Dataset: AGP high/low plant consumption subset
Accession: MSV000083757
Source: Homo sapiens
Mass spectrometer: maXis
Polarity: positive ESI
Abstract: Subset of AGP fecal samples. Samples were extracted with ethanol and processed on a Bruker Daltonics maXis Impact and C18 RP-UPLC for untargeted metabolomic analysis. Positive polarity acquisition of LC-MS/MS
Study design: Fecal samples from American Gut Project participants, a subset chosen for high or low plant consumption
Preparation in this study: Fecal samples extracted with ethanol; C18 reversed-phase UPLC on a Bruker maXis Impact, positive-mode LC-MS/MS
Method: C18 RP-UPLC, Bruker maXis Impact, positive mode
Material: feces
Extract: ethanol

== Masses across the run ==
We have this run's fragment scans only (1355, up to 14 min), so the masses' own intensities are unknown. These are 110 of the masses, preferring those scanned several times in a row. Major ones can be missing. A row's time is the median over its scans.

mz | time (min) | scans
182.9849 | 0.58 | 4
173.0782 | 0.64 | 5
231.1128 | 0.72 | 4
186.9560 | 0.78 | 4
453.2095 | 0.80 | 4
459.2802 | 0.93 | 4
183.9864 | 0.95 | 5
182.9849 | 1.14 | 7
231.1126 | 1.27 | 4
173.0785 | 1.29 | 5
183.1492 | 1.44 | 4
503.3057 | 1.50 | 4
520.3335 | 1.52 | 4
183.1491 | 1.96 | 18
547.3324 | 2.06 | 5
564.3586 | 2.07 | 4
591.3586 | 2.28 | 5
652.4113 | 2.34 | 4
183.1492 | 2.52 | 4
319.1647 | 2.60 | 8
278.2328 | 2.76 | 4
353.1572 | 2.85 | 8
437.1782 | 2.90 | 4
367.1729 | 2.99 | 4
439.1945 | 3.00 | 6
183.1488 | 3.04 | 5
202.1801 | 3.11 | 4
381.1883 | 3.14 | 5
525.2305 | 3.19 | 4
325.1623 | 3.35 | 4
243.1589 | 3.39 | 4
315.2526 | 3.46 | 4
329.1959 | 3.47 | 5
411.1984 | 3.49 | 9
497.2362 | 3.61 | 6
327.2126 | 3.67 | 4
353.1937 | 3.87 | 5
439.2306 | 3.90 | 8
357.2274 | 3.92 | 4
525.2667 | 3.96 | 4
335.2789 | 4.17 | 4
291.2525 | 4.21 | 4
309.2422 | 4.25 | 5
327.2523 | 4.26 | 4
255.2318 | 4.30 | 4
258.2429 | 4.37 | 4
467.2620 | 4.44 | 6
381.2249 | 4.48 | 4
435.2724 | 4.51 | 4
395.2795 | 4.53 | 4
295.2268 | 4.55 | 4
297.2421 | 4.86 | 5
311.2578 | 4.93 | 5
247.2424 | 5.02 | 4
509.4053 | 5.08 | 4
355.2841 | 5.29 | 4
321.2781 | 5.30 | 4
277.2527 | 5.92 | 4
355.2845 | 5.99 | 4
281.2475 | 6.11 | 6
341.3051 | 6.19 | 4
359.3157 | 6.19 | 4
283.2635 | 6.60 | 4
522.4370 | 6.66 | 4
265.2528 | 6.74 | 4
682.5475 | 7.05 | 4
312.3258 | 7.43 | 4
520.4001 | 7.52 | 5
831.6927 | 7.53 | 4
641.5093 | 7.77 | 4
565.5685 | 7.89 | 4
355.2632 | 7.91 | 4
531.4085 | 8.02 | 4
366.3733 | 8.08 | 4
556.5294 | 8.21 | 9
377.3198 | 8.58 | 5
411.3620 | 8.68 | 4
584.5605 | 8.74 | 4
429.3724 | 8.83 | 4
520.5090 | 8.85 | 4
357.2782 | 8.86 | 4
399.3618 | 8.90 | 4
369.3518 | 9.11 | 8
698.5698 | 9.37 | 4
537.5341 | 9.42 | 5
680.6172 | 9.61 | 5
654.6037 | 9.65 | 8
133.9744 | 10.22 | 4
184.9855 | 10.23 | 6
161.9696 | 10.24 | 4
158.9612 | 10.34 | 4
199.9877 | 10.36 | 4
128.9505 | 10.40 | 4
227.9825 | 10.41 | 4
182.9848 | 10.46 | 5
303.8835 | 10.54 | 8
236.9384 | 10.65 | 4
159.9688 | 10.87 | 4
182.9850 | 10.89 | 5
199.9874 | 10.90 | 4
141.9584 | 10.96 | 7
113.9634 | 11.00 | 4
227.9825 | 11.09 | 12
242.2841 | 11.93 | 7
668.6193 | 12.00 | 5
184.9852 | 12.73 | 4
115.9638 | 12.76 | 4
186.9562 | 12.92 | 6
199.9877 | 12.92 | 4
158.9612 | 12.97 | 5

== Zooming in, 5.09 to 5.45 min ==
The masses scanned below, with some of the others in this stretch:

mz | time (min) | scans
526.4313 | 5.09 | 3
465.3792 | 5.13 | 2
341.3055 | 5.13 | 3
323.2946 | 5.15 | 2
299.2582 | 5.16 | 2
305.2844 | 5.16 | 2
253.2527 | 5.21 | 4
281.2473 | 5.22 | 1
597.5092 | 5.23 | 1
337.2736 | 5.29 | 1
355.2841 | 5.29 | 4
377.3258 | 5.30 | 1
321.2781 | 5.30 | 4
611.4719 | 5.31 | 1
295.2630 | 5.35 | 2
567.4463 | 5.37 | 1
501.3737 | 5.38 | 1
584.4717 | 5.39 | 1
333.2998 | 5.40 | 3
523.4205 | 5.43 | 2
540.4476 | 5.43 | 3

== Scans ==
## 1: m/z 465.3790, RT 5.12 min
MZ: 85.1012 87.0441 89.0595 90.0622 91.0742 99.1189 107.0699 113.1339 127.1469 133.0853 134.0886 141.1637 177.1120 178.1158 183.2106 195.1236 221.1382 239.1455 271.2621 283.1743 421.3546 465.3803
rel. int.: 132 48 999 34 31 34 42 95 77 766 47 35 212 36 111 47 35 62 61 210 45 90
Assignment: Ion C25H53O7+, likely [M+H]+ of C25H52O7; structure open. (p = 0.97). Likely class: Organooxygen compounds.
Assigned peaks: m/z 465.3803 C25H53O7+ (precursor); m/z 283.1743 C12H27O7+; m/z 271.2621 C17H35O2+; m/z 183.2106 C13H27+; m/z 127.1469 C9H19+; m/z 107.0699 C4H11O3+; m/z 87.0441 C4H7O2+; m/z 85.1012 C6H13+

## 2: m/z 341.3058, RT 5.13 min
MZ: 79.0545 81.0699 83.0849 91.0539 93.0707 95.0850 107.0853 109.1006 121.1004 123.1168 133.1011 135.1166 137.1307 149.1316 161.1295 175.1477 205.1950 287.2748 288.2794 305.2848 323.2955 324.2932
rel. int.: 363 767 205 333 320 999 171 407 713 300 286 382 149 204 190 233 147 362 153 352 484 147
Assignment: Composition C21H41O3+; not identified further. Possibly formed in the source. (p = 1.00).
Assigned peaks: m/z 175.1477 C13H19+; m/z 149.1316 C11H17+; m/z 135.1166 C10H15+; m/z 133.1011 C10H13+; m/z 123.1168 C9H15+; m/z 121.1004 C9H13+; m/z 109.1006 C8H13+; m/z 107.0853 C8H11+; m/z 95.0850 C7H11+; m/z 91.0539 C7H7+; m/z 83.0849 C6H11+; m/z 81.0699 C6H9+; m/z 79.0545 C6H7+

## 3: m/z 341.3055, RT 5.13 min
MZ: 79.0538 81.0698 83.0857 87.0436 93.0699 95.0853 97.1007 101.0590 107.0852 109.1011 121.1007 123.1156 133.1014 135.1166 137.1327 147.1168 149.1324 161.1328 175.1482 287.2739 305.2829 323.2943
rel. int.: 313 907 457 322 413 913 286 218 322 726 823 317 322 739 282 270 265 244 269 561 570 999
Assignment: Composition C21H41O3+; not identified further. (p = 1.00).
Assigned peaks: m/z 323.2943 C21H39O2+ (H2O lost); m/z 305.2829 C21H37O+ (2 H2O lost); m/z 287.2739 C21H35+ (3 H2O lost); m/z 175.1482 C13H19+; m/z 161.1328 C12H17+; m/z 149.1324 C11H17+; m/z 147.1168 C11H15+; m/z 137.1327 C10H17+; m/z 135.1166 C10H15+; m/z 133.1014 C10H13+; m/z 123.1156 C9H15+; m/z 121.1007 C9H13+; m/z 109.1011 C8H13+; m/z 107.0852 C8H11+; m/z 101.0590 C5H9O2+; m/z 97.1007 C7H13+; m/z 95.0853 C7H11+; m/z 93.0699 C7H9+; m/z 87.0436 C4H7O2+; m/z 83.0857 C6H11+; m/z 81.0698 C6H9+; m/z 79.0538 C6H7+

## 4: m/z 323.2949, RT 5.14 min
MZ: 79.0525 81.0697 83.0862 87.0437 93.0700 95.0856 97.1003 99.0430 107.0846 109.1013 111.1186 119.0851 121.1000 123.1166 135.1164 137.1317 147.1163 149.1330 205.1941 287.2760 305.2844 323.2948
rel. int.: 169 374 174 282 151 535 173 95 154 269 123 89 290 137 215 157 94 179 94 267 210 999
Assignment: Composition C21H39O2+; not identified further. (p = 1.00).
Assigned peaks: m/z 323.2948 C21H39O2+ (precursor); m/z 305.2844 C21H37O+ (H2O lost); m/z 205.1941 C15H25+; m/z 149.1330 C11H17+; m/z 147.1163 C11H15+; m/z 137.1317 C10H17+; m/z 135.1164 C10H15+; m/z 123.1166 C9H15+; m/z 121.1000 C9H13+; m/z 119.0851 C9H11+; m/z 109.1013 C8H13+; m/z 107.0846 C8H11+; m/z 99.0430 C5H7O2+; m/z 97.1003 C7H13+; m/z 95.0856 C7H11+; m/z 93.0700 C7H9+; m/z 87.0437 C4H7O2+; m/z 83.0862 C6H11+; m/z 81.0697 C6H9+

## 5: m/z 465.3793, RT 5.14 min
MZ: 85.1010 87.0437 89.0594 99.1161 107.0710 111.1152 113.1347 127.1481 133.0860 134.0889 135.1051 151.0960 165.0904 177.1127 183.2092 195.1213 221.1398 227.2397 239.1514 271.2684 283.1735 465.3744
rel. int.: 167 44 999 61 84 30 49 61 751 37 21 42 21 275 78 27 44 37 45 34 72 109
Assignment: Ion C25H53O7+, likely [M+H]+ of C25H52O7; structure open. (p = 0.97). Likely class: Organooxygen compounds.
Assigned peaks: m/z 465.3744 C25H53O7+ (precursor); m/z 283.1735 C12H27O7+; m/z 151.0960 C6H15O4+; m/z 127.1481 C9H19+; m/z 107.0710 C4H11O3+; m/z 99.1161 C7H15+; m/z 87.0437 C4H7O2+; m/z 85.1010 C6H13+

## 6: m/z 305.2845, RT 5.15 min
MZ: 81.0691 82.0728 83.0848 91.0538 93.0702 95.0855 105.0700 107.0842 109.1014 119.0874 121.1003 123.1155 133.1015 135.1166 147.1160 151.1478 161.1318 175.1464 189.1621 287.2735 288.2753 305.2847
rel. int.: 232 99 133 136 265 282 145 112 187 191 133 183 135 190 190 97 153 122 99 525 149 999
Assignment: Composition C21H37O+; not identified further. (p = 0.99).
Assigned peaks: m/z 305.2847 C21H37O+ (precursor); m/z 287.2735 C21H35+ (H2O lost); m/z 161.1318 C12H17+; m/z 151.1478 C11H19+; m/z 147.1160 C11H15+; m/z 135.1166 C10H15+; m/z 133.1015 C10H13+; m/z 121.1003 C9H13+; m/z 109.1014 C8H13+; m/z 105.0700 C8H9+; m/z 95.0855 C7H11+; m/z 93.0702 C7H9+; m/z 91.0538 C7H7+; m/z 83.0848 C6H11+; m/z 81.0691 C6H9+

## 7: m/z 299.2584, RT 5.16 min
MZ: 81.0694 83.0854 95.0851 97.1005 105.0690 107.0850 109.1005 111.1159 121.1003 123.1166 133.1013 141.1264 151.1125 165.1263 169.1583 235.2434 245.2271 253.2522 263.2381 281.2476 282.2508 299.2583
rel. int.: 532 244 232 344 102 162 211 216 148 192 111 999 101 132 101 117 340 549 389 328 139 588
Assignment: Composition C18H35O3+; not identified further. (p = 1.00).
Assigned peaks: m/z 299.2583 C18H35O3+ (precursor); m/z 281.2476 C18H33O2+ (H2O lost); m/z 253.2522 C17H33O+ (CH2O2 lost); m/z 169.1583 C11H21O+; m/z 141.1264 C9H17O+; m/z 133.1013 C10H13+; m/z 123.1166 C9H15+; m/z 121.1003 C9H13+; m/z 111.1159 C8H15+; m/z 109.1005 C8H13+; m/z 107.0850 C8H11+; m/z 105.0690 C8H9+; m/z 97.1005 C7H13+; m/z 95.0851 C7H11+; m/z 83.0854 C6H11+; m/z 81.0694 C6H9+

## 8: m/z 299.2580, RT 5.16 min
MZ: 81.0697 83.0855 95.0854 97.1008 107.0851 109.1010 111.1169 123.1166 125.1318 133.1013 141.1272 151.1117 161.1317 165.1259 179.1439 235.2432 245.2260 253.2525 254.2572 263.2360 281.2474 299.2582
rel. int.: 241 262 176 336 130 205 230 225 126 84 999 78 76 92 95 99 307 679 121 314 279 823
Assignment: Composition C18H35O3+; not identified further. (p = 1.00). Likely class: Fatty Acyls.
Assigned peaks: m/z 299.2582 C18H35O3+ (precursor); m/z 281.2474 C18H33O2+ (H2O lost); m/z 263.2360 C18H31O+ (2 H2O lost); m/z 253.2525 C17H33O+ (CH2O2 lost); m/z 245.2260 C18H29+ (3 H2O lost); m/z 161.1317 C12H17+; m/z 151.1117 C10H15O+; m/z 141.1272 C9H17O+; m/z 133.1013 C10H13+; m/z 125.1318 C9H17+; m/z 123.1166 C9H15+; m/z 111.1169 C8H15+; m/z 109.1010 C8H13+; m/z 107.0851 C8H11+; m/z 97.1008 C7H13+; m/z 95.0854 C7H11+; m/z 83.0855 C6H11+; m/z 81.0697 C6H9+

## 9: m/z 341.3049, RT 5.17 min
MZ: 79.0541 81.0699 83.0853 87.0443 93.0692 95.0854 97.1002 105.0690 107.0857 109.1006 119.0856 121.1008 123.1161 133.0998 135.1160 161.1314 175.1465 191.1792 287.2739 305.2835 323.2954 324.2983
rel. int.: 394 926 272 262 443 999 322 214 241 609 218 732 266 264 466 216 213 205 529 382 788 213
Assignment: Ion C21H41O3+, likely [M+H]+ of C21H40O3; structure open. (p = 0.98).
Chance of each structure for C21H40O3 [M+H]+: henicosa-12,15-diene-1,2,4-triol, CCCCCC=CCC=CCCCCCCCC(O)CC(O)CO (0.27); henicosa-12,15-diene-1,2,3-triol, CCCCCC=CCC=CCCCCCCCCC(O)C(O)CO (0.05); none of these (0.68)
Assigned peaks: m/z 305.2835 C21H37O+ (2 H2O lost); m/z 287.2739 C21H35+ (3 H2O lost); m/z 161.1314 C12H17+; m/z 135.1160 C10H15+; m/z 123.1161 C9H15+; m/z 121.1008 C9H13+; m/z 119.0856 C9H11+; m/z 109.1006 C8H13+; m/z 107.0857 C8H11+; m/z 105.0690 C8H9+; m/z 97.1002 C7H13+; m/z 95.0854 C7H11+; m/z 93.0692 C7H9+; m/z 87.0443 C4H7O2+; m/z 83.0853 C6H11+; m/z 81.0699 C6H9+; m/z 79.0541 C6H7+

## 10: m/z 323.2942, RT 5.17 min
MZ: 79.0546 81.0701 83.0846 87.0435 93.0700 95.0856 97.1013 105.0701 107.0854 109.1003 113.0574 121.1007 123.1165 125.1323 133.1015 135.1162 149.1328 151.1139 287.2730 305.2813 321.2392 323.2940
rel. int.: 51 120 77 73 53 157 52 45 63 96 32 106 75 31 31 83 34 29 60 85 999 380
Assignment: Comes out with scan 9, and the two masses fit one molecule, C21H40O3, as [M+H]+ there and [M+H-H2O]+ here. The ion is then C21H39O2+.

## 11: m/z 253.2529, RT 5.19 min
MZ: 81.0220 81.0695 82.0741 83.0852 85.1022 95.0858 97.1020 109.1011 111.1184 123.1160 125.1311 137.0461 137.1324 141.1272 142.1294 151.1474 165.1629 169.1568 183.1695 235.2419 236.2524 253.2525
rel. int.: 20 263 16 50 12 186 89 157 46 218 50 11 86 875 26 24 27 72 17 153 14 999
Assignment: Composition C17H33O+; not identified further. (p = 1.00).
Assigned peaks: m/z 253.2525 C17H33O+ (precursor); m/z 235.2419 C17H31+ (H2O lost); m/z 141.1272 C9H17O+; m/z 137.1324 C10H17+; m/z 123.1160 C9H15+; m/z 109.1011 C8H13+; m/z 97.1020 C7H13+; m/z 95.0858 C7H11+; m/z 83.0852 C6H11+; m/z 81.0695 C6H9+

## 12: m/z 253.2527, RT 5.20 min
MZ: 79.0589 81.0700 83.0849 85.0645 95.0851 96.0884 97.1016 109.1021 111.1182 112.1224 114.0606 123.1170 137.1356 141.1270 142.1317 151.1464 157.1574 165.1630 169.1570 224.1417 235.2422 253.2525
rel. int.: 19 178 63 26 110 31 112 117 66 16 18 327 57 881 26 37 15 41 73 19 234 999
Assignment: Composition C17H33O+; not identified further. (p = 1.00).
Assigned peaks: m/z 253.2525 C17H33O+ (precursor); m/z 235.2422 C17H31+ (H2O lost); m/z 165.1630 C12H21+ (C5H12O lost); m/z 141.1270 C9H17O+; m/z 123.1170 C9H15+; m/z 97.1016 C7H13+; m/z 95.0851 C7H11+; m/z 83.0849 C6H11+; m/z 81.0700 C6H9+

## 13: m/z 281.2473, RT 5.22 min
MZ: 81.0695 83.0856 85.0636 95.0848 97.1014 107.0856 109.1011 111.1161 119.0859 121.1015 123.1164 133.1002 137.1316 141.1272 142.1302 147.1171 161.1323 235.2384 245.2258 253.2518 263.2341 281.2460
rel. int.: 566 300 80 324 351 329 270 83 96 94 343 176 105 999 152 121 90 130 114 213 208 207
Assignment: Composition C18H33O2+; not identified further. (p = 1.00).
Assigned peaks: m/z 281.2460 C18H33O2+ (precursor); m/z 253.2518 C17H33O+ (CO lost); m/z 245.2258 C18H29+ (2 H2O lost); m/z 147.1171 C11H15+; m/z 141.1272 C9H17O+; m/z 137.1316 C10H17+; m/z 133.1002 C10H13+; m/z 123.1164 C9H15+; m/z 121.1015 C9H13+; m/z 119.0859 C9H11+; m/z 111.1161 C8H15+; m/z 109.1011 C8H13+; m/z 107.0856 C8H11+; m/z 97.1014 C7H13+; m/z 95.0848 C7H11+; m/z 85.0636 C5H9O+; m/z 83.0856 C6H11+; m/z 81.0695 C6H9+

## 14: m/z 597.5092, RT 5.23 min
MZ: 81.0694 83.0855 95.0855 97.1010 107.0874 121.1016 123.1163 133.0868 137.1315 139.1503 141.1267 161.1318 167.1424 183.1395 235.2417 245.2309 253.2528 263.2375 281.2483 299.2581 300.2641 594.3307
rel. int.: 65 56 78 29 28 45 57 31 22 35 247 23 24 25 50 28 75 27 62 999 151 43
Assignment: Composition C36H69O6+; not identified further. (p = 1.00). Likely class: Fatty Acyls.
Assigned peaks: m/z 299.2581 C18H35O3+; m/z 253.2528 C17H33O+; m/z 235.2417 C17H31+; m/z 141.1267 C9H17O+; m/z 123.1163 C9H15+; m/z 121.1016 C9H13+; m/z 95.0855 C7H11+; m/z 83.0855 C6H11+; m/z 81.0694 C6H9+

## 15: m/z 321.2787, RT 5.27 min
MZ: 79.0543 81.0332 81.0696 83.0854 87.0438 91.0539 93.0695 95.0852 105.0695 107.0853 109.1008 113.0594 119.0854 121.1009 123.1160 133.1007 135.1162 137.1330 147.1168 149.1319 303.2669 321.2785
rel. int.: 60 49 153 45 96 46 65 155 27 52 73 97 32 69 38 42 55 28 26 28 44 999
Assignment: Composition C21H37O2+; not identified further. (p = 1.00).
Assigned peaks: m/z 321.2785 C21H37O2+ (precursor); m/z 303.2669 C21H35O+ (H2O lost); m/z 149.1319 C11H17+; m/z 147.1168 C11H15+; m/z 137.1330 C10H17+; m/z 135.1162 C10H15+; m/z 133.1007 C10H13+; m/z 123.1160 C9H15+; m/z 121.1009 C9H13+; m/z 119.0854 C9H11+; m/z 113.0594 C6H9O2+; m/z 109.1008 C8H13+; m/z 107.0853 C8H11+; m/z 105.0695 C8H9+; m/z 95.0852 C7H11+; m/z 93.0695 C7H9+; m/z 91.0539 C7H7+; m/z 87.0438 C4H7O2+; m/z 83.0854 C6H11+; m/z 81.0696 C6H9+; m/z 81.0332 C5H5O+; m/z 79.0543 C6H7+

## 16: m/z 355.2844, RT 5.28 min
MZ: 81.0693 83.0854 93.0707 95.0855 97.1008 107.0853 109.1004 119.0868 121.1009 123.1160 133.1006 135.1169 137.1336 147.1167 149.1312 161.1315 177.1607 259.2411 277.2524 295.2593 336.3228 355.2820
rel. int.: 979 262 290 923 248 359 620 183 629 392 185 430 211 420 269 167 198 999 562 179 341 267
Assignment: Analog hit: Avocadene 2-acetate | C=CCCCCCCCCCCCC(O)CC(CO)OC(C)=O | [M+H]+ | delta +26.0157 | +C2H2. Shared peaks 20, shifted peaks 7. Likely C21H38O4, observed as [M+H]+. Likely change: C2H2 more (two carbons and a double bond). The formula is firmer than the structure.
Assigned peaks: m/z 355.2820 C21H39O4+ (precursor); m/z 277.2524 C19H33O+ (C2H6O3 lost); m/z 259.2411 C19H31+; m/z 161.1315 C12H17+; m/z 147.1167 C11H15+; m/z 135.1169 C10H15+; m/z 133.1006 C10H13+; m/z 123.1160 C9H15+; m/z 121.1009 C9H13+; m/z 109.1004 C8H13+; m/z 107.0853 C8H11+; m/z 97.1008 C7H13+; m/z 95.0855 C7H11+; m/z 83.0854 C6H11+; m/z 81.0693 C6H9+

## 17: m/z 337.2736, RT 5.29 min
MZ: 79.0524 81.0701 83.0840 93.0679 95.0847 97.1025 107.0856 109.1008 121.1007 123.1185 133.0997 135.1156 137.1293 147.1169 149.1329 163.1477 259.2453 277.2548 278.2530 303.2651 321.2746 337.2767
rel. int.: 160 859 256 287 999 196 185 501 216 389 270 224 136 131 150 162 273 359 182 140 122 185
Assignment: Elutes with scan 16, and the two masses fit one molecule, C21H38O4, as [M+H]+ there and [M+H-H2O]+ here. That would make the ion C21H37O3+.
Assigned peaks: m/z 337.2767 C21H37O3+ (precursor); m/z 163.1477 C12H19+; m/z 149.1329 C11H17+; m/z 147.1169 C11H15+; m/z 135.1156 C10H15+; m/z 121.1007 C9H13+; m/z 109.1008 C8H13+; m/z 107.0856 C8H11+; m/z 95.0847 C7H11+; m/z 81.0701 C6H9+

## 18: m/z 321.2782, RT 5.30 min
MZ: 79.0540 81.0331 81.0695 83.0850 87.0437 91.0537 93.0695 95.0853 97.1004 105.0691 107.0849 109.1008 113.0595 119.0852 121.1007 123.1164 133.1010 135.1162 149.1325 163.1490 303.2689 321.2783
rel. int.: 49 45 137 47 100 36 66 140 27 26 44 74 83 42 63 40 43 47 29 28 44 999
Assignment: Composition C21H37O2+; not identified further. (p = 1.00).
Assigned peaks: m/z 321.2783 C21H37O2+ (precursor); m/z 303.2689 C21H35O+ (H2O lost); m/z 149.1325 C11H17+; m/z 135.1162 C10H15+; m/z 133.1010 C10H13+; m/z 123.1164 C9H15+; m/z 121.1007 C9H13+; m/z 119.0852 C9H11+; m/z 113.0595 C6H9O2+; m/z 109.1008 C8H13+; m/z 107.0849 C8H11+; m/z 105.0691 C8H9+; m/z 97.1004 C7H13+; m/z 95.0853 C7H11+; m/z 93.0695 C7H9+; m/z 91.0537 C7H7+; m/z 87.0437 C4H7O2+; m/z 83.0850 C6H11+; m/z 81.0695 C6H9+; m/z 81.0331 C5H5O+; m/z 79.0540 C6H7+

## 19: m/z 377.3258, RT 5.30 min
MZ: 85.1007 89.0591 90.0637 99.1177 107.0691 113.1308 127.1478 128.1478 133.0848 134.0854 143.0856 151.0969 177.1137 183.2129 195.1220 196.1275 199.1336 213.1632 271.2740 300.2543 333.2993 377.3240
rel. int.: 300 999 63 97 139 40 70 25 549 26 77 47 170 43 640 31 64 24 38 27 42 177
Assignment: Ion C21H45O5+, likely [M+H]+ of C21H44O5; structure open. (p = 0.98). Likely class: Organooxygen compounds.
Chance of each structure for C21H44O5 [M+H]+: 2-[2-[2-(2-tridecoxyethoxy)ethoxy]ethoxy]ethanol, CCCCCCCCCCCCCOCCOCCOCCOCCO (0.43); 2-[2-[2-[2-(11-methyldodecoxy)ethoxy]ethoxy]ethoxy]ethanol, CC(C)CCCCCCCCCCOCCOCCOCCOCCO (0.05); none of these (0.52)
Assigned peaks: m/z 377.3240 C21H45O5+ (precursor); m/z 333.2993 C19H41O4+ (C2H4O lost); m/z 195.1220 C8H19O5+; m/z 151.0969 C6H15O4+; m/z 127.1478 C9H19+; m/z 107.0691 C4H11O3+; m/z 85.1007 C6H13+

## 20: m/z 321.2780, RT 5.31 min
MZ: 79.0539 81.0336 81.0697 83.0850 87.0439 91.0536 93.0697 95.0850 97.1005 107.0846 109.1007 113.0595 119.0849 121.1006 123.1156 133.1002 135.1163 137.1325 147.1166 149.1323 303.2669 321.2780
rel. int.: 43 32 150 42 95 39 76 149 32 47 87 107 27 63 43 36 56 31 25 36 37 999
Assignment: Composition C21H37O2+; not identified further. (p = 1.00).
Assigned peaks: m/z 321.2780 C21H37O2+ (precursor); m/z 303.2669 C21H35O+ (H2O lost); m/z 149.1323 C11H17+; m/z 147.1166 C11H15+; m/z 137.1325 C10H17+; m/z 135.1163 C10H15+; m/z 133.1002 C10H13+; m/z 121.1006 C9H13+; m/z 119.0849 C9H11+; m/z 113.0595 C6H9O2+; m/z 109.1007 C8H13+; m/z 107.0846 C8H11+; m/z 97.1005 C7H13+; m/z 95.0850 C7H11+; m/z 93.0697 C7H9+; m/z 91.0536 C7H7+; m/z 87.0439 C4H7O2+; m/z 83.0850 C6H11+; m/z 81.0697 C6H9+; m/z 81.0336 C5H5O+; m/z 79.0539 C6H7+

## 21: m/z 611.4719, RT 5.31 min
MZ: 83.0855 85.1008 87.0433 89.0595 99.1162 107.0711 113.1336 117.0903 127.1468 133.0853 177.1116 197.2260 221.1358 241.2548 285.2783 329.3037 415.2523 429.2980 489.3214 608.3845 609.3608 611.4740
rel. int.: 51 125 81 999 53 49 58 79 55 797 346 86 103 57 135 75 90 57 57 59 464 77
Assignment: [M+H]+ of C32H66O10; a weak lead is CCCCCCCCCCCCCCOCCOCCOCCOCCOCCOCCOCCOCCOCCO or something close to it. (p = 0.51). Likely class: Organooxygen compounds.
Chance of each structure for C32H66O10 [M+H]+: CCCCCCCCCCCCCCOCCOCCOCCOCCOCCOCCOCCOCCOCCO (0.30); none of these (0.70)
Assigned peaks: m/z 611.4740 C32H67O10+ (precursor); m/z 415.2523 C18H39O10+; m/z 329.3037 C20H41O3+; m/z 285.2783 C18H37O2+; m/z 197.2260 C14H29+; m/z 177.1116 C8H17O4+; m/z 133.0853 C6H13O3+; m/z 117.0903 C6H13O2+; m/z 99.1162 C7H15+; m/z 89.0595 C4H9O2+; m/z 87.0433 C4H7O2+; m/z 85.1008 C6H13+; m/z 83.0855 C6H11+

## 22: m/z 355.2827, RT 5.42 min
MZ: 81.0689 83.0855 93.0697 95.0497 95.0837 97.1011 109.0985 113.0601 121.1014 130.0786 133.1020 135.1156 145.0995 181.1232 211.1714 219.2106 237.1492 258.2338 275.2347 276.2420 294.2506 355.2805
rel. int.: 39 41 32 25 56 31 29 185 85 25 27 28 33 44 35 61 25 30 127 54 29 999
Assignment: Composition C19H40NaO4+; not identified further. Another ion of the same compound would help confirm this. (p = 0.94).
Assigned peaks: m/z 355.2805 C19H40NaO4+ (precursor); m/z 219.2106 C16H27+; m/z 135.1156 C10H15+; m/z 121.1014 C9H13+; m/z 113.0601 C6H9O2+; m/z 97.1011 C7H13+; m/z 95.0497 C6H7O+; m/z 93.0697 C7H9+; m/z 83.0855 C6H11+; m/z 81.0689 C6H9+

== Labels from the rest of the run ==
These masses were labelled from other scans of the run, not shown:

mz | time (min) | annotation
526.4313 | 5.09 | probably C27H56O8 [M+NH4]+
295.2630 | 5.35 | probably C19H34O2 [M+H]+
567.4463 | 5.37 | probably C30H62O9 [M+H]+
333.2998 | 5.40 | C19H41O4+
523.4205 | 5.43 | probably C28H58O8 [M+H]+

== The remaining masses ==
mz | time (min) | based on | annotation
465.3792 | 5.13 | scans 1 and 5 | probably C25H52O7 [M+H]+
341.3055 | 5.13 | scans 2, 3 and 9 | probably C21H40O3 [M+H]+
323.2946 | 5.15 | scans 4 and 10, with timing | probably [M+H-H2O]+ of the molecule that gives 341.3055 (C21H40O3)
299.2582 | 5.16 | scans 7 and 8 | C18H35O3+
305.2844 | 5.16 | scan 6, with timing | probably [M+H-2H2O]+ of the molecule that gives 341.3055 (C21H40O3)
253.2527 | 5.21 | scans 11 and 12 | C17H33O+
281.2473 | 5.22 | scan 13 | C18H33O2+
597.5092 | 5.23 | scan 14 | C36H69O6+
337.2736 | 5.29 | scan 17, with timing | probably [M+H-H2O]+ of the molecule that gives 355.2841 (C21H38O4)
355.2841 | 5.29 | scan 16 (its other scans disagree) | probably C21H38O4 [M+H]+
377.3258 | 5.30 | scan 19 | probably C21H44O5 [M+H]+
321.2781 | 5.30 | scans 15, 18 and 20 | C21H37O2+
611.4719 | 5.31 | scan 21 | tentatively CCCCCCCCCCCCCCOCCOCCOCCOCCOCCOCCOCCOCCOCCO or an isomer, C32H66O10 [M+H]+, usually a lab contaminant
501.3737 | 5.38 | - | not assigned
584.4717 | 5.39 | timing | probably [M+NH4]+ of the molecule that gives 567.4463 (C30H62O9)
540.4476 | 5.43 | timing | probably [M+NH4]+ of the molecule that gives 523.4205 (C28H58O8)

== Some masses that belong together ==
- At 5.13 min, 3 masses probably come from one molecule, C21H40O3: 341.3055 [M+H]+, 323.2946 [M+H-H2O]+ and 305.2844 [M+H-2H2O]+.
- At 5.29 min, 2 masses probably come from one molecule, C21H38O4: 355.2841 [M+H]+ and 337.2736 [M+H-H2O]+.
- At 5.37 min, 2 masses probably come from one molecule, C30H62O9: 567.4463 [M+H]+ and 584.4717 [M+NH4]+.
- At 5.43 min, 2 masses probably come from one molecule, C28H58O8: 523.4205 [M+H]+ and 540.4476 [M+NH4]+.